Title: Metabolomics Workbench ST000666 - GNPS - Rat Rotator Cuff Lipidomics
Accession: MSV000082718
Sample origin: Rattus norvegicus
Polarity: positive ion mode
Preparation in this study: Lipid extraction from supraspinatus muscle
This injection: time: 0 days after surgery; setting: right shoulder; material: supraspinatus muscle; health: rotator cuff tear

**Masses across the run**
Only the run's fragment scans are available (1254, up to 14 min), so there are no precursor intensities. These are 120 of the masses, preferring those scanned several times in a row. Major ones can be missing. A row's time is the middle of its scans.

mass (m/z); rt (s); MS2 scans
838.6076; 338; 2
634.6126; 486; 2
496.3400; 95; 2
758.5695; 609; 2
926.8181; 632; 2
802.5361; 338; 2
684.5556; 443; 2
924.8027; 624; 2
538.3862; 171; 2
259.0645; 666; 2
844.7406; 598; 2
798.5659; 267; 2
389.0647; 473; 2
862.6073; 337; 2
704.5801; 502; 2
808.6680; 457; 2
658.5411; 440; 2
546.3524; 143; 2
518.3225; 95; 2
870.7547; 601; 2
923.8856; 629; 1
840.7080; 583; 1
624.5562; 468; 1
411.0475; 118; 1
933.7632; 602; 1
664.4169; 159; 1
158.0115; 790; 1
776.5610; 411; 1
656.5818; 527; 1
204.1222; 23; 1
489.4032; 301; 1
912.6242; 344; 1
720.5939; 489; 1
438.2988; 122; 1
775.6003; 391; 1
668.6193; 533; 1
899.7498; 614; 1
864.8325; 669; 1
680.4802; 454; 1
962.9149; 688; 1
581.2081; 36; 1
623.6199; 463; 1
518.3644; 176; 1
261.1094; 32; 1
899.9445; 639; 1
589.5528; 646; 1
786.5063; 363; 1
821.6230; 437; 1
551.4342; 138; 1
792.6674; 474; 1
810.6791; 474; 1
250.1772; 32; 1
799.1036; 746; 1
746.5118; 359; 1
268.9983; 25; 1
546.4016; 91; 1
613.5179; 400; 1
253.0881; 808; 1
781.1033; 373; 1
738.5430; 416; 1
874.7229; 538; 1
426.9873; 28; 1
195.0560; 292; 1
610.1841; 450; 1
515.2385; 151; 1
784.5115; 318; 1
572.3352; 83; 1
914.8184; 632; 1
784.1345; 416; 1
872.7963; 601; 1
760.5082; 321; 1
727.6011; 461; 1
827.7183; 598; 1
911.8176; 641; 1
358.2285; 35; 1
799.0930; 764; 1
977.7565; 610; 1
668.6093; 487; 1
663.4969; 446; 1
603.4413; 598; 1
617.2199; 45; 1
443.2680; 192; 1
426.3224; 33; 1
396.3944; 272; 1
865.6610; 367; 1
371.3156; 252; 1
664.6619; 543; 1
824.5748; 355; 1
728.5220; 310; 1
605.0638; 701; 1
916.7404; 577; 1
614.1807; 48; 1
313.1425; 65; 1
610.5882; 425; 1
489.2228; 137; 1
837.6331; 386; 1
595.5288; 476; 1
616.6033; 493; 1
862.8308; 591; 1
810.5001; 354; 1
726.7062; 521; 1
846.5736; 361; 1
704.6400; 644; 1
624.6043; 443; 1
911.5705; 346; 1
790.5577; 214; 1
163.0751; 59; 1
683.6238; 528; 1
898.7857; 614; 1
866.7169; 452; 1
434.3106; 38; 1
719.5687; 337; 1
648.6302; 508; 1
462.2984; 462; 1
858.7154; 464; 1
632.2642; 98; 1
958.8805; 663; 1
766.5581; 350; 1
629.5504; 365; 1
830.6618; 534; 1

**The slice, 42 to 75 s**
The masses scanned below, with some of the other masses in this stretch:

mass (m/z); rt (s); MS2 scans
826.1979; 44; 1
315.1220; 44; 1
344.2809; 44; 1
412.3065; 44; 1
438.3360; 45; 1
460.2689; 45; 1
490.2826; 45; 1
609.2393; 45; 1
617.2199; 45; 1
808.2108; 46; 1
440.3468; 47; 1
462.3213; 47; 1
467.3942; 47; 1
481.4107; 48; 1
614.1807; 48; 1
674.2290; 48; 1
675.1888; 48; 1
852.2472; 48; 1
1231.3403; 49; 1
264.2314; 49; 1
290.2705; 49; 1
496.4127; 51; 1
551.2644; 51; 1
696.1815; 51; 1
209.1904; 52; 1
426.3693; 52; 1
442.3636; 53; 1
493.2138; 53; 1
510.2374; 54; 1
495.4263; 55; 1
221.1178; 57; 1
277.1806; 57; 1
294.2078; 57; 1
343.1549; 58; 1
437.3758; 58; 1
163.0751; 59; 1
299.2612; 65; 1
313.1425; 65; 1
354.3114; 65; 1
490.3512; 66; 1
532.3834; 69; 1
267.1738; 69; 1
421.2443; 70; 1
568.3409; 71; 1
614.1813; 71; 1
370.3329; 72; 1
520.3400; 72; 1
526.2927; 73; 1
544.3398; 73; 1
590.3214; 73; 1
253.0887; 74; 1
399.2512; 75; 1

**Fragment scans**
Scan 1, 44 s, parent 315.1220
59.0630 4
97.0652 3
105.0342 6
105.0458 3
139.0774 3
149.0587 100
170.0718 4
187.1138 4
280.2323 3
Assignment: Likely Diethylene glycol dibenzoate, O=C(OCCOCCOC(=O)c1ccccc1)c1ccccc1 (C18H18O5, [M+H]+). Estimated probability 0.87. Class: Benzene and substituted derivatives.
Chance of each structure for C18H18O5 [M+H]+:
87% Diethylene glycol dibenzoate, O=C(OCCOCCOC(=O)c1ccccc1)c1ccccc1
13% not listed

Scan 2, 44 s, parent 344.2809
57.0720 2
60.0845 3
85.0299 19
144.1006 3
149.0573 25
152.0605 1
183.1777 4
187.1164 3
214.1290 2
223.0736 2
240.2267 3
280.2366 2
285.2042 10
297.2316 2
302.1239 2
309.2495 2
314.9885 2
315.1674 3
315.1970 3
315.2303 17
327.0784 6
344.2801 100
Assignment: The ion is C19H38NO4+.

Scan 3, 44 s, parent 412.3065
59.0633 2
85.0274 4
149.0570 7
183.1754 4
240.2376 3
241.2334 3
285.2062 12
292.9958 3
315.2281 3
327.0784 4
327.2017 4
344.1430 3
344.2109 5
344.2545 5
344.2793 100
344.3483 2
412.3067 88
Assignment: Tentative formulas, best first: C23H42NO5+ 0.55.

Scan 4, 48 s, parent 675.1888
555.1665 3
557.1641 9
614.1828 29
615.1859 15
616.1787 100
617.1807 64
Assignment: Tentative formulas, best first: C30H36NaO16+ 0.33.

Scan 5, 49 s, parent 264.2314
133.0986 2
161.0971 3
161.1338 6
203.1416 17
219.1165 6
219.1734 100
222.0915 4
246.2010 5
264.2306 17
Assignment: The ion is C17H30NO+. Estimated probability 1.00. Class: Benzene and substituted derivatives.

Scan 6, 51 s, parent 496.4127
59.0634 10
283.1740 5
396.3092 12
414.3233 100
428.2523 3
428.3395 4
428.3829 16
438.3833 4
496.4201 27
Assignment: Tentative formulas, best first: C28H54N3O4+ 0.52. The first would be C28H53N3O4 as [M+H]+.

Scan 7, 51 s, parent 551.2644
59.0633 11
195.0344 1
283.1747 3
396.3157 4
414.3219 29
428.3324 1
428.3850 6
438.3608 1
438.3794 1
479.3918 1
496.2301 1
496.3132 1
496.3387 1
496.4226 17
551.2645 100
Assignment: Best ion formula, uncertain: C24H45N2O8P2+. Another ion of the same compound would help confirm this.

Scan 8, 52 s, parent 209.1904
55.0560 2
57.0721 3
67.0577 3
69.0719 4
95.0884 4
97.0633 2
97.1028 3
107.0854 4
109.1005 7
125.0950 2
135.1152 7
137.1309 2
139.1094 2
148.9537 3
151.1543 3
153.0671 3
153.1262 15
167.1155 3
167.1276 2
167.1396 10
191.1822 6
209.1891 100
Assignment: The ion is C14H25O+.

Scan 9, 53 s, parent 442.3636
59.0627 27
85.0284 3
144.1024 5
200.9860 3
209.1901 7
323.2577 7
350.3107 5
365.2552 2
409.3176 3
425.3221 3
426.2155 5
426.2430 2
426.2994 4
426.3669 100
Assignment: Tentative formulas, best first: C24H48N3O4+ 0.15.

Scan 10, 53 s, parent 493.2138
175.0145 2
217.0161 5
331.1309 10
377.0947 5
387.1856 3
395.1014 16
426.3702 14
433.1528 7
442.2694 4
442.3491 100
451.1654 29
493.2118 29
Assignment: Best ion formula, uncertain: C22H39O8P2+. Another ion of the same compound would help confirm this. Some main peaks are unassigned, so the spectrum may be mixed.

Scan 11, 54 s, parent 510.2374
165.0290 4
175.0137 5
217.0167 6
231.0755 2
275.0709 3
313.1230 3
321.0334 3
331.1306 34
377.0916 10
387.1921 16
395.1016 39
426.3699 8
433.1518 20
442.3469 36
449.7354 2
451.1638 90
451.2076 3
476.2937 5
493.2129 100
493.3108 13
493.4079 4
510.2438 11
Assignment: C22H42NO8P2+; most likely C22H38O8P2 as [M+NH4]+. No structure assigned. Estimated probability 0.80.

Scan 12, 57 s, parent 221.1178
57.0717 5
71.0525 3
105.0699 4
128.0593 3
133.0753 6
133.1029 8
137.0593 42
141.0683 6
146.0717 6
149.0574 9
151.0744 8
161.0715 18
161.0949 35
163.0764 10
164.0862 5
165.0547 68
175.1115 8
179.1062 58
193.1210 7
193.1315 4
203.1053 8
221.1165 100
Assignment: The ion is C13H17O3+. May be an in-source fragment. Estimated probability 1.00.

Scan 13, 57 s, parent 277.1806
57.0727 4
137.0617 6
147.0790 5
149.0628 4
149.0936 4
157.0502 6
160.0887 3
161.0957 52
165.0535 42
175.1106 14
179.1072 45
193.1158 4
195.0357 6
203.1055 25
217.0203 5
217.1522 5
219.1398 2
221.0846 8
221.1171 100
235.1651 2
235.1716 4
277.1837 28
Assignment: The ion is C17H25O3+. Estimated probability 1.00.
Chance of each structure for C17H24O3 [M+H]+:
10% CC(C)(C)C1=CC(=CC(=O)CO)C=C(C(C)(C)C)C1=O
90% not listed

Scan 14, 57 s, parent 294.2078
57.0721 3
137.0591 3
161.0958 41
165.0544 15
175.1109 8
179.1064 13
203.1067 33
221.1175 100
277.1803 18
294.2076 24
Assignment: The ion is C17H28NO3+. Estimated probability 1.00. Class: Benzene and substituted derivatives.

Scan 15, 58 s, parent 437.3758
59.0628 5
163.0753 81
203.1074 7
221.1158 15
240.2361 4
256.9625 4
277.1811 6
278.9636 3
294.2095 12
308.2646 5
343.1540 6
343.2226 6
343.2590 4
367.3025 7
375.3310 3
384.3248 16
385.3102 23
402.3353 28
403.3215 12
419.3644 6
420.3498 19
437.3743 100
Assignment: Tentative formulas, best first: C26H49N2O3+ 0.86. The first would be C26H48N2O3 as [M+H]+. Mass differences fit NH3 to 420.3498.

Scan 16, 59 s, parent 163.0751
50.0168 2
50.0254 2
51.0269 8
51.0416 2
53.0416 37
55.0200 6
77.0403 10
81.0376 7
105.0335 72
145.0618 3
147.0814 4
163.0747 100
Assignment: The ion is C10H11O2+. May be an in-source fragment. Estimated probability 0.91.

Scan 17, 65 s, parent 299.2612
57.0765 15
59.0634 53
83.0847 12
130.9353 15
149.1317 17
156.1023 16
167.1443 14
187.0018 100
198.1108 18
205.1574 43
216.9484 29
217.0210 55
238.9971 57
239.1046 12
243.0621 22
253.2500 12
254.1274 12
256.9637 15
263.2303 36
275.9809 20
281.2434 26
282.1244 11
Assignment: Fragments with one fitting formula: 83.0847 C6H11+.

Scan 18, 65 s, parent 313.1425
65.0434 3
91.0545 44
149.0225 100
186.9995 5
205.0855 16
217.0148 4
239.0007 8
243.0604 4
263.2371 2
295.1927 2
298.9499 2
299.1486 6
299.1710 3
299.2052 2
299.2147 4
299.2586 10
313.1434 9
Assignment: Tentative formulas, best first: C19H21O4+ 0.53. The first would be C19H20O4 as [M+H]+. Fragments with one fitting formula: 91.0545 C7H7+.

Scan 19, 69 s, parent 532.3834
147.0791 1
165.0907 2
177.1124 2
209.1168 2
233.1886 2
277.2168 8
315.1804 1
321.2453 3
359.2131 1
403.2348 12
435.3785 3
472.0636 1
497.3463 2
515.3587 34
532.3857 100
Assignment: Likely CC(C)(C)CC(C)(C)c1ccc(OCCOCCOCCOCCOCCOCCOCCO)cc1 (C28H50O8, [M+NH4]+). Estimated probability 0.71. Class: Benzene and substituted derivatives.
Chance of each structure for C28H50O8 [M+NH4]+:
71% CC(C)(C)CC(C)(C)c1ccc(OCCOCCOCCOCCOCCOCCOCCO)cc1
3% CCCCCC(C)(C)c1ccc(OCCOCCOCCOCCOCCOCCOCCO)cc1
26% not listed

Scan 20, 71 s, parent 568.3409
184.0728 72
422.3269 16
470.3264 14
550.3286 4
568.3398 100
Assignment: Likely the lipid LPC 22:6 (C30H50NO7P, [M+H]+). Estimated probability 0.72.

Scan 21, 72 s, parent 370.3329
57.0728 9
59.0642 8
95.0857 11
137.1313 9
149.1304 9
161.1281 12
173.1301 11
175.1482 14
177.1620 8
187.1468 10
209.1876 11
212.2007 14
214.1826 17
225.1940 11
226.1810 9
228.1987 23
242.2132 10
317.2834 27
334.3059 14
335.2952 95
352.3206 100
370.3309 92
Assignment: C22H44NO3+; most likely C22H43NO3 as [M+H]+. No structure assigned. Estimated probability 0.76.

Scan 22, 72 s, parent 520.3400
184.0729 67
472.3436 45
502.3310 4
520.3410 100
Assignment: A weak lead: LPC 18:2, C26H50NO7P, [M+H]+. Estimated probability 0.64.

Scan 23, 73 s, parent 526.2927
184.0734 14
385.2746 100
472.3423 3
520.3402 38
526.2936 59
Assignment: The ion is C27H45NO7P+. Estimated probability 1.00. Class: Glycerophospholipids.

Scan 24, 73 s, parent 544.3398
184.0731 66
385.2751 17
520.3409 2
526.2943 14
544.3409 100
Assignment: Likely the lipid LPC 20:4 (C28H50NO7P, [M+H]+). Estimated probability 0.70.

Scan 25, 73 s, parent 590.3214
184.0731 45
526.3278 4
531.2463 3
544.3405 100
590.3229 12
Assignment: Elutes with scan 20, and together they fit one molecule, C30H50NO7P, as [M+H]+ there and [M+Na]+ here. So this ion is probably C30H50NNaO7P+.

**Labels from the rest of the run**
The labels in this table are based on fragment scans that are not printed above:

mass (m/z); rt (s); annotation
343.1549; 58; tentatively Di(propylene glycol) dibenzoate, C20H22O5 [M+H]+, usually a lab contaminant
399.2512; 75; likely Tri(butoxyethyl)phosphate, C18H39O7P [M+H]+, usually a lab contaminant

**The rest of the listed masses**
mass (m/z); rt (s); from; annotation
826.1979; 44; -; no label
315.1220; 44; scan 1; likely Diethylene glycol dibenzoate, C18H18O5 [M+H]+, usually a lab contaminant
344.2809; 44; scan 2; probably C19H38NO4+
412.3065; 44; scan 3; no label
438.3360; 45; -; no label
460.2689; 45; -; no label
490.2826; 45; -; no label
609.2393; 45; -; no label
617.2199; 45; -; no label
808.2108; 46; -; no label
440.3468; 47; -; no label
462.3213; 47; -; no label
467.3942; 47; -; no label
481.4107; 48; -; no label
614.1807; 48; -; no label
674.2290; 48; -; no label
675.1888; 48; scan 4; no label
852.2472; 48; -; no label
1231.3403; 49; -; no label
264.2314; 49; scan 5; C17H30NO+
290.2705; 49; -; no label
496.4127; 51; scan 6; no label
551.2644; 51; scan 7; tentatively C24H45N2O8P2+
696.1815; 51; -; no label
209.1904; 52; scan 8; probably C14H25O+
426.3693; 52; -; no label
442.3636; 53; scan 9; no label
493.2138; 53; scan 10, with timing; probably [M+H]+ of the molecule that gives 510.2374 (C22H38O8P2)
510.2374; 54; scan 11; probably C22H38O8P2 [M+NH4]+
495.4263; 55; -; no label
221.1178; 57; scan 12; C13H17O3+
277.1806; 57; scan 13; C17H25O3+
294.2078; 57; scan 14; C17H28NO3+
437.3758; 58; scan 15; no label
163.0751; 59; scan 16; probably C10H11O2+
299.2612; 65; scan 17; no label
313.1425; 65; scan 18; no label
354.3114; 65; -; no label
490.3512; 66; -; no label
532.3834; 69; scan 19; likely CC(C)(C)CC(C)(C)c1ccc(OCCOCCOCCOCCOCCOCCOCCO)cc1, C28H50O8 [M+NH4]+, usually a lab contaminant
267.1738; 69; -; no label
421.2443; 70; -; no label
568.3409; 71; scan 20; likely LPC 22:6, C30H50NO7P [M+H]+
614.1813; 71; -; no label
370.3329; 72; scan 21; probably C22H43NO3 [M+H]+
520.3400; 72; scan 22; tentatively LPC 18:2, C26H50NO7P [M+H]+
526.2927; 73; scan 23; C27H45NO7P+
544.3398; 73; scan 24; likely LPC 20:4, C28H50NO7P [M+H]+
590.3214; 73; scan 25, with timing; probably [M+Na]+ of the molecule that gives 568.3409 (likely LPC 22:6)
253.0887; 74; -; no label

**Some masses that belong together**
- At 54 s, 2 masses probably come from one molecule, C22H38O8P2: 510.2374 [M+NH4]+ and 493.2138 [M+H]+.
- At 71 s, 2 masses probably come from one molecule, likely LPC 22:6 (C30H50NO7P): 568.3409 [M+H]+ and 590.3214 [M+Na]+.